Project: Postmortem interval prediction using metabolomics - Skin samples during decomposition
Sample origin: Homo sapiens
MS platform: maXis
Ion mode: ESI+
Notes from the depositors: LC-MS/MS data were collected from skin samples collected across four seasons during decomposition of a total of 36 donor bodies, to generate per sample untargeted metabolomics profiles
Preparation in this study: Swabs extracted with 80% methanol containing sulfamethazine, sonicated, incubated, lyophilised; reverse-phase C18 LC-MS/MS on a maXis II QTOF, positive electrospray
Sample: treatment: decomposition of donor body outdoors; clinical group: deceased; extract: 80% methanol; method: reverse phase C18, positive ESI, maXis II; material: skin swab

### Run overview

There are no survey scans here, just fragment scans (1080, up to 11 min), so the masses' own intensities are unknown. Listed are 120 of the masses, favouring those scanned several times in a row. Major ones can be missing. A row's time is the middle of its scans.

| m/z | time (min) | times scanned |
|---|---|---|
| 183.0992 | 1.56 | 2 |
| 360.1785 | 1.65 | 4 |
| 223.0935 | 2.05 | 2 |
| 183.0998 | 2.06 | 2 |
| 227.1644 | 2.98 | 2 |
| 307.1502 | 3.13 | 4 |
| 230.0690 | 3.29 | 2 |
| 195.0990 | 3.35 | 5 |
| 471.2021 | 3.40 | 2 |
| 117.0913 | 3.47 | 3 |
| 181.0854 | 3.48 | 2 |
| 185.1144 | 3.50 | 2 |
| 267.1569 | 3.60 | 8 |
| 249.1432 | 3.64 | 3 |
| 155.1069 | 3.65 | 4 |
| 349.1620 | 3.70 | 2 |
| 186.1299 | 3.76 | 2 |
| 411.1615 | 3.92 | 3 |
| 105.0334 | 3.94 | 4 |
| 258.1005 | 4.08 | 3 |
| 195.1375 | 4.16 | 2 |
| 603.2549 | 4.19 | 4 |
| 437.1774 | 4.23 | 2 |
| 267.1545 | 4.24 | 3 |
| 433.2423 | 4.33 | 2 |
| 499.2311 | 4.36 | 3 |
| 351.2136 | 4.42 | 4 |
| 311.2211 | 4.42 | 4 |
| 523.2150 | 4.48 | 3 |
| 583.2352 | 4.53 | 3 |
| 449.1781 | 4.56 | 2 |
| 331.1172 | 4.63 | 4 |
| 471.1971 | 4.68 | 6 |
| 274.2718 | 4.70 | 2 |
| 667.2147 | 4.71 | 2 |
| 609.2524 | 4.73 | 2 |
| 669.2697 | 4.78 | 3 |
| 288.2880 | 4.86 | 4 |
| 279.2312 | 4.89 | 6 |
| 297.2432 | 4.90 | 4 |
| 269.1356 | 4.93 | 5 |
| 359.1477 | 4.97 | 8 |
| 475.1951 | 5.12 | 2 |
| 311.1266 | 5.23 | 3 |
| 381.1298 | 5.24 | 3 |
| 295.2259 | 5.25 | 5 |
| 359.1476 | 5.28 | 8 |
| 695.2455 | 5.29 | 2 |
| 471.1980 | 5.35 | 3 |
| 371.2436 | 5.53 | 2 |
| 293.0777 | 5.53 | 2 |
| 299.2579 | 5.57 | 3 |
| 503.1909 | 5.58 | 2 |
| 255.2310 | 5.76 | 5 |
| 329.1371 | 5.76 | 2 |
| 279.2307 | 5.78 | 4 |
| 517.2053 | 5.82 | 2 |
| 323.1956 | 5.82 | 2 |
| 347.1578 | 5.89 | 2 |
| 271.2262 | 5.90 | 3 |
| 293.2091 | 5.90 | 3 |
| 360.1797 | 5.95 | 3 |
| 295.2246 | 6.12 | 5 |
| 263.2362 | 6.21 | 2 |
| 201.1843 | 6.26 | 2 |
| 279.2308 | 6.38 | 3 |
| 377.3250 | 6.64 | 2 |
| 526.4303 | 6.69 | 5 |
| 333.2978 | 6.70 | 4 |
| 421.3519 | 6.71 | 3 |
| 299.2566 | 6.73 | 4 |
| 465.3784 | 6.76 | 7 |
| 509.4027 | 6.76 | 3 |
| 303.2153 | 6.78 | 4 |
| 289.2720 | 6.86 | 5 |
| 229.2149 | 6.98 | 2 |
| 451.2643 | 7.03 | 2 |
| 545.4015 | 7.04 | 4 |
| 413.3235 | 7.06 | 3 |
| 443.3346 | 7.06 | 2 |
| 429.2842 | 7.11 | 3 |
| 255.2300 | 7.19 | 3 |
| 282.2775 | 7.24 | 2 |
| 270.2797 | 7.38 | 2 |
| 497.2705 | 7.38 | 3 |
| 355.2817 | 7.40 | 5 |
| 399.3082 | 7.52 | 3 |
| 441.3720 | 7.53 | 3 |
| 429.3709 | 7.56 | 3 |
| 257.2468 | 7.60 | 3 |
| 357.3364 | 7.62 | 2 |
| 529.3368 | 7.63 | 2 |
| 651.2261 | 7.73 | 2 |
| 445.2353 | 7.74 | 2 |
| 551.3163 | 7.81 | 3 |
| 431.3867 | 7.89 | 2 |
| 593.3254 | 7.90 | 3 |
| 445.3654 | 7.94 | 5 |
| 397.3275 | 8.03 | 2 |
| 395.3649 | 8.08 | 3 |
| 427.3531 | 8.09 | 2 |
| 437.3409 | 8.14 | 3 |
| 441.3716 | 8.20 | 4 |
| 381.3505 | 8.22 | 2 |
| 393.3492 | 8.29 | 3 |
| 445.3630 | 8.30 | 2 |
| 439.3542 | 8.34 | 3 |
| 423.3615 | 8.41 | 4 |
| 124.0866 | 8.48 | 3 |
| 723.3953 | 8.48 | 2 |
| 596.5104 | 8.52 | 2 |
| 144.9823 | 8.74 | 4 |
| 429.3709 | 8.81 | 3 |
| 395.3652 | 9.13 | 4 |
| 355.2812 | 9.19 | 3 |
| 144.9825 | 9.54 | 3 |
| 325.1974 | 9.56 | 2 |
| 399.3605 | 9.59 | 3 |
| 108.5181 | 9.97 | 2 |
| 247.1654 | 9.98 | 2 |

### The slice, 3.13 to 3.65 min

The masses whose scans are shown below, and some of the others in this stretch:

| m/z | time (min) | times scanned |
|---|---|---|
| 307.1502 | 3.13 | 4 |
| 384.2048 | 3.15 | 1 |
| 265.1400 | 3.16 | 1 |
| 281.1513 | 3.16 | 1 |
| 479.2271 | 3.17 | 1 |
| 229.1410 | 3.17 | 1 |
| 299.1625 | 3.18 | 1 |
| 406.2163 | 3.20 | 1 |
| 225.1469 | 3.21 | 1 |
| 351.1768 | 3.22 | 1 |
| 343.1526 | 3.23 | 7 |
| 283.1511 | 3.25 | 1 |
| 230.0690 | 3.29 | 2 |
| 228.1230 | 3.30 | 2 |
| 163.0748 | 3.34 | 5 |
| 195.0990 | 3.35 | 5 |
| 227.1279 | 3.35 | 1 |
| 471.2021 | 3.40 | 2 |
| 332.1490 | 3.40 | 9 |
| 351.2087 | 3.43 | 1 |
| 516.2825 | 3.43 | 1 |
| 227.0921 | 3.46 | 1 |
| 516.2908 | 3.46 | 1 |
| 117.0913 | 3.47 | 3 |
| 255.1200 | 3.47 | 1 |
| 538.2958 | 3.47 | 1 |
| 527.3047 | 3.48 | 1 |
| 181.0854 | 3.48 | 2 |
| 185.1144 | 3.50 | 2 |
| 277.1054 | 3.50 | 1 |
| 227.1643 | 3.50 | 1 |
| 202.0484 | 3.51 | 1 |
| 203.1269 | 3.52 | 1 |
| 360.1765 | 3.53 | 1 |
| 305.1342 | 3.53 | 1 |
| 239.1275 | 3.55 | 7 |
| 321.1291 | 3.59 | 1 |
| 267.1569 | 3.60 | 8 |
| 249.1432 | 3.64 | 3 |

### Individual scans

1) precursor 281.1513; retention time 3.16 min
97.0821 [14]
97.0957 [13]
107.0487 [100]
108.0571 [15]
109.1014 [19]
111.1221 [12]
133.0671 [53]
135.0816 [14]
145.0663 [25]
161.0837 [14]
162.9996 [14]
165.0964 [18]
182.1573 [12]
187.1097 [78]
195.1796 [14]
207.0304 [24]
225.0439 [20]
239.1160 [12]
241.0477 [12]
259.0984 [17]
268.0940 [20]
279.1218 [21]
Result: Tentative composition C19H21O2+. This scan alone may not settle the call. Some main peaks are unassigned, so the spectrum may be mixed.

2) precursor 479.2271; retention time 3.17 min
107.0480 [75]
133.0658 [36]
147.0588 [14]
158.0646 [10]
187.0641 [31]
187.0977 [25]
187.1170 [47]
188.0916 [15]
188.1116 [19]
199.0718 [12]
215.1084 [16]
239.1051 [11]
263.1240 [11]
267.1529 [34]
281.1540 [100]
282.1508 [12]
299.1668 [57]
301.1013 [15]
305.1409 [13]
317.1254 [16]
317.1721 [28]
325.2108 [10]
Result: Tentative composition C25H35O9+. This scan alone may not settle the call. Estimated probability 0.69.
Peaks: 107.0480 C7H7O+ | 133.0658 C9H9O+ | 187.0977 C9H15O4+ | 215.1084 C14H15O2+ | 239.1051 C16H15O2+ | 281.1540 C19H21O2+ | 299.1668 C19H23O3+ | 305.1409 C17H21O5+ | 317.1254 C14H21O8+ | 317.1721 C19H25O4+
Chance of each structure for C25H34O9 [M+H]+: 24% OCC1OC(OC(CCc2ccc(O)cc2)CC(O)CCc2ccc(O)cc2)C(O)C(O)C1O | 4% OCC1OC(OC(CCc2ccc(O)cc2)C(O)CCCc2ccc(O)cc2)C(O)C(O)C1O | 72% something else

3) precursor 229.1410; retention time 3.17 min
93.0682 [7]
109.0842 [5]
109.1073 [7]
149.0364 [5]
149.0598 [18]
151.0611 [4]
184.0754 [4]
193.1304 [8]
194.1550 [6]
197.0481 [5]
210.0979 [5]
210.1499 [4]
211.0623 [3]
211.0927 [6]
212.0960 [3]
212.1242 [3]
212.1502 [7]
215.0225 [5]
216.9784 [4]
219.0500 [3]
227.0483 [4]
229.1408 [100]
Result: Composition C10H22NaO4+; not identified further. This ion alone may not settle the call.

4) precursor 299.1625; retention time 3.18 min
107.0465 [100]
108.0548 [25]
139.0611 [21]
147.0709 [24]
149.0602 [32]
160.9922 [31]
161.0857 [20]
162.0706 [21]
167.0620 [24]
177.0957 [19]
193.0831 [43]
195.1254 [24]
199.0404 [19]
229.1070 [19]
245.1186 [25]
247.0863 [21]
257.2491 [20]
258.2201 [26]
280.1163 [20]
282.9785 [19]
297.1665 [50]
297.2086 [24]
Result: Composition C19H23O3+; not identified further. This scan alone may not settle the call. Some main peaks are unassigned, so the spectrum may be mixed.

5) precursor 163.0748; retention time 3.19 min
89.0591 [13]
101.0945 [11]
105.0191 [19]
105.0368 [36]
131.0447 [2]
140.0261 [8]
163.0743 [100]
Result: Composition C10H11O2+; not identified further. This scan alone may not settle the call.

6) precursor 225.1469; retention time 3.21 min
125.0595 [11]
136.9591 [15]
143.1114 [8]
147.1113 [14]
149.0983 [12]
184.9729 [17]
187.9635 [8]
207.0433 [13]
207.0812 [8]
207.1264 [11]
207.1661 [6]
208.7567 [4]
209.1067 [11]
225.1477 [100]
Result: Tentative composition C13H21O3+. This scan alone may not settle the call.

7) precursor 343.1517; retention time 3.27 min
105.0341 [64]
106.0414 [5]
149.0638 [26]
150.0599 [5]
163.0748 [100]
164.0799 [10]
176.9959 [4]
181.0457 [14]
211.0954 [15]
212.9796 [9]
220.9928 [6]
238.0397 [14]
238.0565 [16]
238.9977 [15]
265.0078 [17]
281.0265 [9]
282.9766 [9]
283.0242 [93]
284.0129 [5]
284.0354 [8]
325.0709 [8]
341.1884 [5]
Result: [M+H]+ of C20H22O5; probably Di(propylene glycol) dibenzoate, CC(COCC(C)OC(=O)c1ccccc1)OC(=O)c1ccccc1 or a near isomer. Some main peaks are unassigned, so the spectrum may be mixed.

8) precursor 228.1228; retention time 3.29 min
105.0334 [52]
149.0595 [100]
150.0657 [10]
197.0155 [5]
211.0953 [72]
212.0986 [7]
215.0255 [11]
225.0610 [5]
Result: [M+NH4]+ of C11H14O4, probably 2-(2-Hydroxyethoxy)ethyl benzoate, O=C(OCCOCCO)c1ccccc1. Estimated probability 0.71. Likely class: Benzene and substituted derivatives. This scan alone may not settle the call.
Peaks: 105.0334 C7H5O+ benzoyl | 149.0595 C9H9O2+ (*CCOC(=O)c1ccccc1) | 211.0953 C11H15O4+ loss of NH3
Chance of each structure for C11H14O4 [M+NH4]+: 71% 2-(2-Hydroxyethoxy)ethyl benzoate, O=C(OCCOCCO)c1ccccc1 | 29% something else

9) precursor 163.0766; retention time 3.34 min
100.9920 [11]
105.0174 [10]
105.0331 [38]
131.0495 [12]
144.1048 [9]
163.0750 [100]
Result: Tentative composition C10H11O2+. This scan alone may not settle the call. Estimated probability 0.81.
Peaks: 105.0331 C7H5O+ loss of C3H6O | 131.0495 C9H7O+ loss of CH4O | 163.0750 C10H11O2+ precursor
Chance of each structure for C10H10O2 [M+H]+: 18% Benzoylacetone, CC(=O)CC(=O)c1ccccc1 | 9% Allyl benzoate, C=CCOC(=O)c1ccccc1 | 6% [6-(2-methoxyethenyl)cyclohexa-2,4-dien-1-ylidene]methanone, COC=CC1C=CC=CC1=C=O | 67% something else

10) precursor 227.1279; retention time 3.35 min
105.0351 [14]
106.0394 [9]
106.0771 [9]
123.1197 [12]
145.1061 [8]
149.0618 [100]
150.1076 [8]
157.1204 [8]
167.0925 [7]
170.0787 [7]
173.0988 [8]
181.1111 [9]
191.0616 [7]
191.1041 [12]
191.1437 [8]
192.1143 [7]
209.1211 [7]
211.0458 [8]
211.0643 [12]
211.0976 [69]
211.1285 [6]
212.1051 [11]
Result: Tentative composition C12H19O4+. This scan alone may not settle the call.

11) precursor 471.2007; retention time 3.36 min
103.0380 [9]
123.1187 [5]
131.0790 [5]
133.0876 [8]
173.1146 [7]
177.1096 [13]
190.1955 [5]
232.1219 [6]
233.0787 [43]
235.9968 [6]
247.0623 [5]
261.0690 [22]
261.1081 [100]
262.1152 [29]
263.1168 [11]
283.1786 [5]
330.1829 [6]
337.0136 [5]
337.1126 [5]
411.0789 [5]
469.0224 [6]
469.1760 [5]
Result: C24H32NaO8+; most likely C24H32O8 as [M+Na]+. No structure assigned. This scan alone may not settle the call. Estimated probability 0.74.
Peaks: 103.0380 C4H7O3+ | 133.0876 C6H13O3+ | 247.0623 C13H11O5+ | 261.1081 C13H18NaO4+

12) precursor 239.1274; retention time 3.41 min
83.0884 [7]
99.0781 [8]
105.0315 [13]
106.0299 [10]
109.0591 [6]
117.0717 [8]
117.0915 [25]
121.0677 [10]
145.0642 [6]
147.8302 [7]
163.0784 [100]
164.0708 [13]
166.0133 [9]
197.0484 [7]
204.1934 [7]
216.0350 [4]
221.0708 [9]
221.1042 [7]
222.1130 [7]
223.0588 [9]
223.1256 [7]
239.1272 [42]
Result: Composition C13H19O4+; not identified further. This scan alone may not settle the call. Some main peaks are unassigned, so the spectrum may be mixed.

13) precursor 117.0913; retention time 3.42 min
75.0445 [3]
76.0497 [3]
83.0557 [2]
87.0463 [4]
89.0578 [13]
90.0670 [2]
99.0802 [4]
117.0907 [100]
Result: Composition C6H13O2+; not identified further. This scan alone may not settle the call.

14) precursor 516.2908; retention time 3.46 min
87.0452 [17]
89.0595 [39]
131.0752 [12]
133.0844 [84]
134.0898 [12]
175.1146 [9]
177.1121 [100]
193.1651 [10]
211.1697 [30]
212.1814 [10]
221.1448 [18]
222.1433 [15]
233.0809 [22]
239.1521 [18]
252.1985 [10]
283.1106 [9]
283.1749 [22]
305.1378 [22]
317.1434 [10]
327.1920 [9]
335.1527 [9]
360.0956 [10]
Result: Fragments with one fitting formula: 89.0595 C4H9O2+, 87.0452 C4H7O2+. Often a marker: 89.0595 (polyethylene glycol unit); isomers are possible.

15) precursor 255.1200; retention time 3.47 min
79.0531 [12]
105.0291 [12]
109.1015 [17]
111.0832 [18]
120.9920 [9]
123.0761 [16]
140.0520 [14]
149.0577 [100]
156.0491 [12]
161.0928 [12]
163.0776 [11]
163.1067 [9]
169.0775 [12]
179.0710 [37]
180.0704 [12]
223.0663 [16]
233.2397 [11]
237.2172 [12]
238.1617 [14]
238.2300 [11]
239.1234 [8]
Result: Tentative composition C13H19O5+. This scan alone may not settle the call. Some main peaks are unassigned, so the spectrum may be mixed.

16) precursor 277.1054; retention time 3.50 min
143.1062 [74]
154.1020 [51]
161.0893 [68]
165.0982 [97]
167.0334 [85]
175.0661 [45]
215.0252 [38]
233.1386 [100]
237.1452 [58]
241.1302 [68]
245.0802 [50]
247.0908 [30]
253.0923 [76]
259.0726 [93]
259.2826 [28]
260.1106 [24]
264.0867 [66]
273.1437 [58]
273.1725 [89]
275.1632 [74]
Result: Precursor loses CH4O to 245.0802, HCl to 241.1302.

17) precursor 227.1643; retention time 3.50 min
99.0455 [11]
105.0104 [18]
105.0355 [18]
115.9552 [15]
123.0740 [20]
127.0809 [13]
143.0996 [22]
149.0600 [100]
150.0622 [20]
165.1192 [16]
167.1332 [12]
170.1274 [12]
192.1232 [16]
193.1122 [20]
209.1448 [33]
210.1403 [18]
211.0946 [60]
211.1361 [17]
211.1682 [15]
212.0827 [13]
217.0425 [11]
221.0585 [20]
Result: Tentative composition C13H23O3+. This scan alone may not settle the call. Some main peaks are unassigned, so the spectrum may be mixed.

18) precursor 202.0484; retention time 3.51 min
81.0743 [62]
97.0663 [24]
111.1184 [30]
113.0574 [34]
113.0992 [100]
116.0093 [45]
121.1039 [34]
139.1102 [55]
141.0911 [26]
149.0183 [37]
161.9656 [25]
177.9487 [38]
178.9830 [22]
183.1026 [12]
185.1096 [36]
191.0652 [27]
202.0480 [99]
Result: Not annotated.

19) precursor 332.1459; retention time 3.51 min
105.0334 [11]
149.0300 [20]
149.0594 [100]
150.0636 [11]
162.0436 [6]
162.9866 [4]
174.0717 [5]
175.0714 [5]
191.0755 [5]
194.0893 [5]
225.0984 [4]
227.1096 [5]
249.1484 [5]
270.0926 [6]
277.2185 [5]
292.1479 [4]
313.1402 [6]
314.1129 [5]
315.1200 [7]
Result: Composition C18H22NO5+; not identified further. This scan alone may not settle the call. Estimated probability 0.92.
Peaks: 105.0334 C7H5O+ | 149.0594 C9H9O2+ | 249.1484 C15H21O3+ loss of C3HNO2 | 315.1200 C18H19O5+ loss of NH3

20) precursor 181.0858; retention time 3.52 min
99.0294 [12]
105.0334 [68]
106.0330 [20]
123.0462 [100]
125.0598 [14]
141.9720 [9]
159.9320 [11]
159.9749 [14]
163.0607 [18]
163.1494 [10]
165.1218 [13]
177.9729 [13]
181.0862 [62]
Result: Composition C10H13O3+; not identified further. This scan alone may not settle the call.

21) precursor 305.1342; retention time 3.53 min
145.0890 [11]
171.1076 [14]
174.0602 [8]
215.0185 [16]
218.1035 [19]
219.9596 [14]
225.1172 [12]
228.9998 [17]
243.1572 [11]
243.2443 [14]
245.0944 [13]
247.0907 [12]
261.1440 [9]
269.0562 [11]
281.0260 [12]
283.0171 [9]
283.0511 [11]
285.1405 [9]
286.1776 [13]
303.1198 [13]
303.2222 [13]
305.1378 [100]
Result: Tentative composition C15H22NaO5+. This ion alone may not settle the call. Some main peaks are unassigned, so the spectrum may be mixed.

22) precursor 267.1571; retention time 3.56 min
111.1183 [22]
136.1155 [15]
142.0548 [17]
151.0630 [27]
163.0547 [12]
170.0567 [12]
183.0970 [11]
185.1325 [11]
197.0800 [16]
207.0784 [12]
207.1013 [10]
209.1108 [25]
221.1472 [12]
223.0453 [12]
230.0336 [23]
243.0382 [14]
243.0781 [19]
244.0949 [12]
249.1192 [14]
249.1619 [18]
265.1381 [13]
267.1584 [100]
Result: Tentative composition C15H23O4+. This scan alone may not settle the call.

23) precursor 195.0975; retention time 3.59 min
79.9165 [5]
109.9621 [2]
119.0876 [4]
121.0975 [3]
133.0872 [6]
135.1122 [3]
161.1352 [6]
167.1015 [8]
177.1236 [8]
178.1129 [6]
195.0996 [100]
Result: Tentative composition C9H16NaO3+. This ion alone may not settle the call.

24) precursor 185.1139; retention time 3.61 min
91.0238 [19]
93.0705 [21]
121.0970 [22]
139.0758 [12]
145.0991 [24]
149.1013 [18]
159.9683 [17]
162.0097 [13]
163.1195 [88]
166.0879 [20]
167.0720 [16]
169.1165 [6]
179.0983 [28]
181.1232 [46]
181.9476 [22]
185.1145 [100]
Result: Precursor loses CH2O2 + H2O to 121.0970.

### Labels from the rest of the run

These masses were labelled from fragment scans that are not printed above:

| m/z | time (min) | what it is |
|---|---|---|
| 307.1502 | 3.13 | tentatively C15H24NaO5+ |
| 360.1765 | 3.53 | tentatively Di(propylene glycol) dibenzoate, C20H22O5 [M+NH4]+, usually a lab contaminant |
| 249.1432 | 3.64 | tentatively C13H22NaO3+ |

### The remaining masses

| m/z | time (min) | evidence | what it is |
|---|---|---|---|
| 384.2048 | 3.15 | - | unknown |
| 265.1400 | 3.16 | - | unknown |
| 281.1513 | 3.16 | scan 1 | tentatively C19H21O2+ (the spectrum may be mixed) |
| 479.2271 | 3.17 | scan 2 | tentatively C25H35O9+ |
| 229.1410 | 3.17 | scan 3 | probably C10H22NaO4+ |
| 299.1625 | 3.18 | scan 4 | probably C19H23O3+ (the spectrum may be mixed) |
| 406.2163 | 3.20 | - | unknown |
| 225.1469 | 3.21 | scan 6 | tentatively C13H21O3+ |
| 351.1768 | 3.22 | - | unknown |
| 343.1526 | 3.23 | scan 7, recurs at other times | likely Di(propylene glycol) dibenzoate or an isomer, C20H22O5 [M+H]+ (the spectrum may be mixed), usually a lab contaminant (perhaps background, or a peak's tail) |
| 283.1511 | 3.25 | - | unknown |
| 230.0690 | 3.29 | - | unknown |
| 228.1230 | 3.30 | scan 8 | likely 2-(2-Hydroxyethoxy)ethyl benzoate, C11H14O4 [M+NH4]+, usually a lab contaminant |
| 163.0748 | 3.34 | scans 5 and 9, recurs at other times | probably C10H11O2+ (perhaps background, or a peak's tail) |
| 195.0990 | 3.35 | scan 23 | tentatively C9H16NaO3+ |
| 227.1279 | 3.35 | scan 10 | tentatively C12H19O4+ |
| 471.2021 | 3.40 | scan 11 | probably C24H32O8 [M+Na]+ |
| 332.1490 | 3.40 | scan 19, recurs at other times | probably C18H22NO5+ (perhaps background, or a peak's tail) |
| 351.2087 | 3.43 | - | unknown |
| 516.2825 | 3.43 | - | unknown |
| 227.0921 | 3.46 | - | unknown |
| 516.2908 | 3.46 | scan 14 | unknown |
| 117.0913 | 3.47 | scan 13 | probably C6H13O2+ |
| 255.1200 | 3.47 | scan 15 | tentatively C13H19O5+ (the spectrum may be mixed) |
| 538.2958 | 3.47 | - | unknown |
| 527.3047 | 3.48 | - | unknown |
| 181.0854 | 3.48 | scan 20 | probably C10H13O3+ |
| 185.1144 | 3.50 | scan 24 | unknown |
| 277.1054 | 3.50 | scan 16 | unknown |
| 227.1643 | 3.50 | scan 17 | tentatively C13H23O3+ (the spectrum may be mixed) |
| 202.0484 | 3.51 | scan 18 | unknown |
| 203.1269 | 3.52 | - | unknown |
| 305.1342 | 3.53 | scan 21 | tentatively C15H22NaO5+ (the spectrum may be mixed) |
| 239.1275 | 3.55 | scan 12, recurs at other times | probably C13H19O4+ (the spectrum may be mixed) (perhaps background, or a peak's tail) |
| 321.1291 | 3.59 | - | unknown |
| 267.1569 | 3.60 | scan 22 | tentatively C15H23O4+ |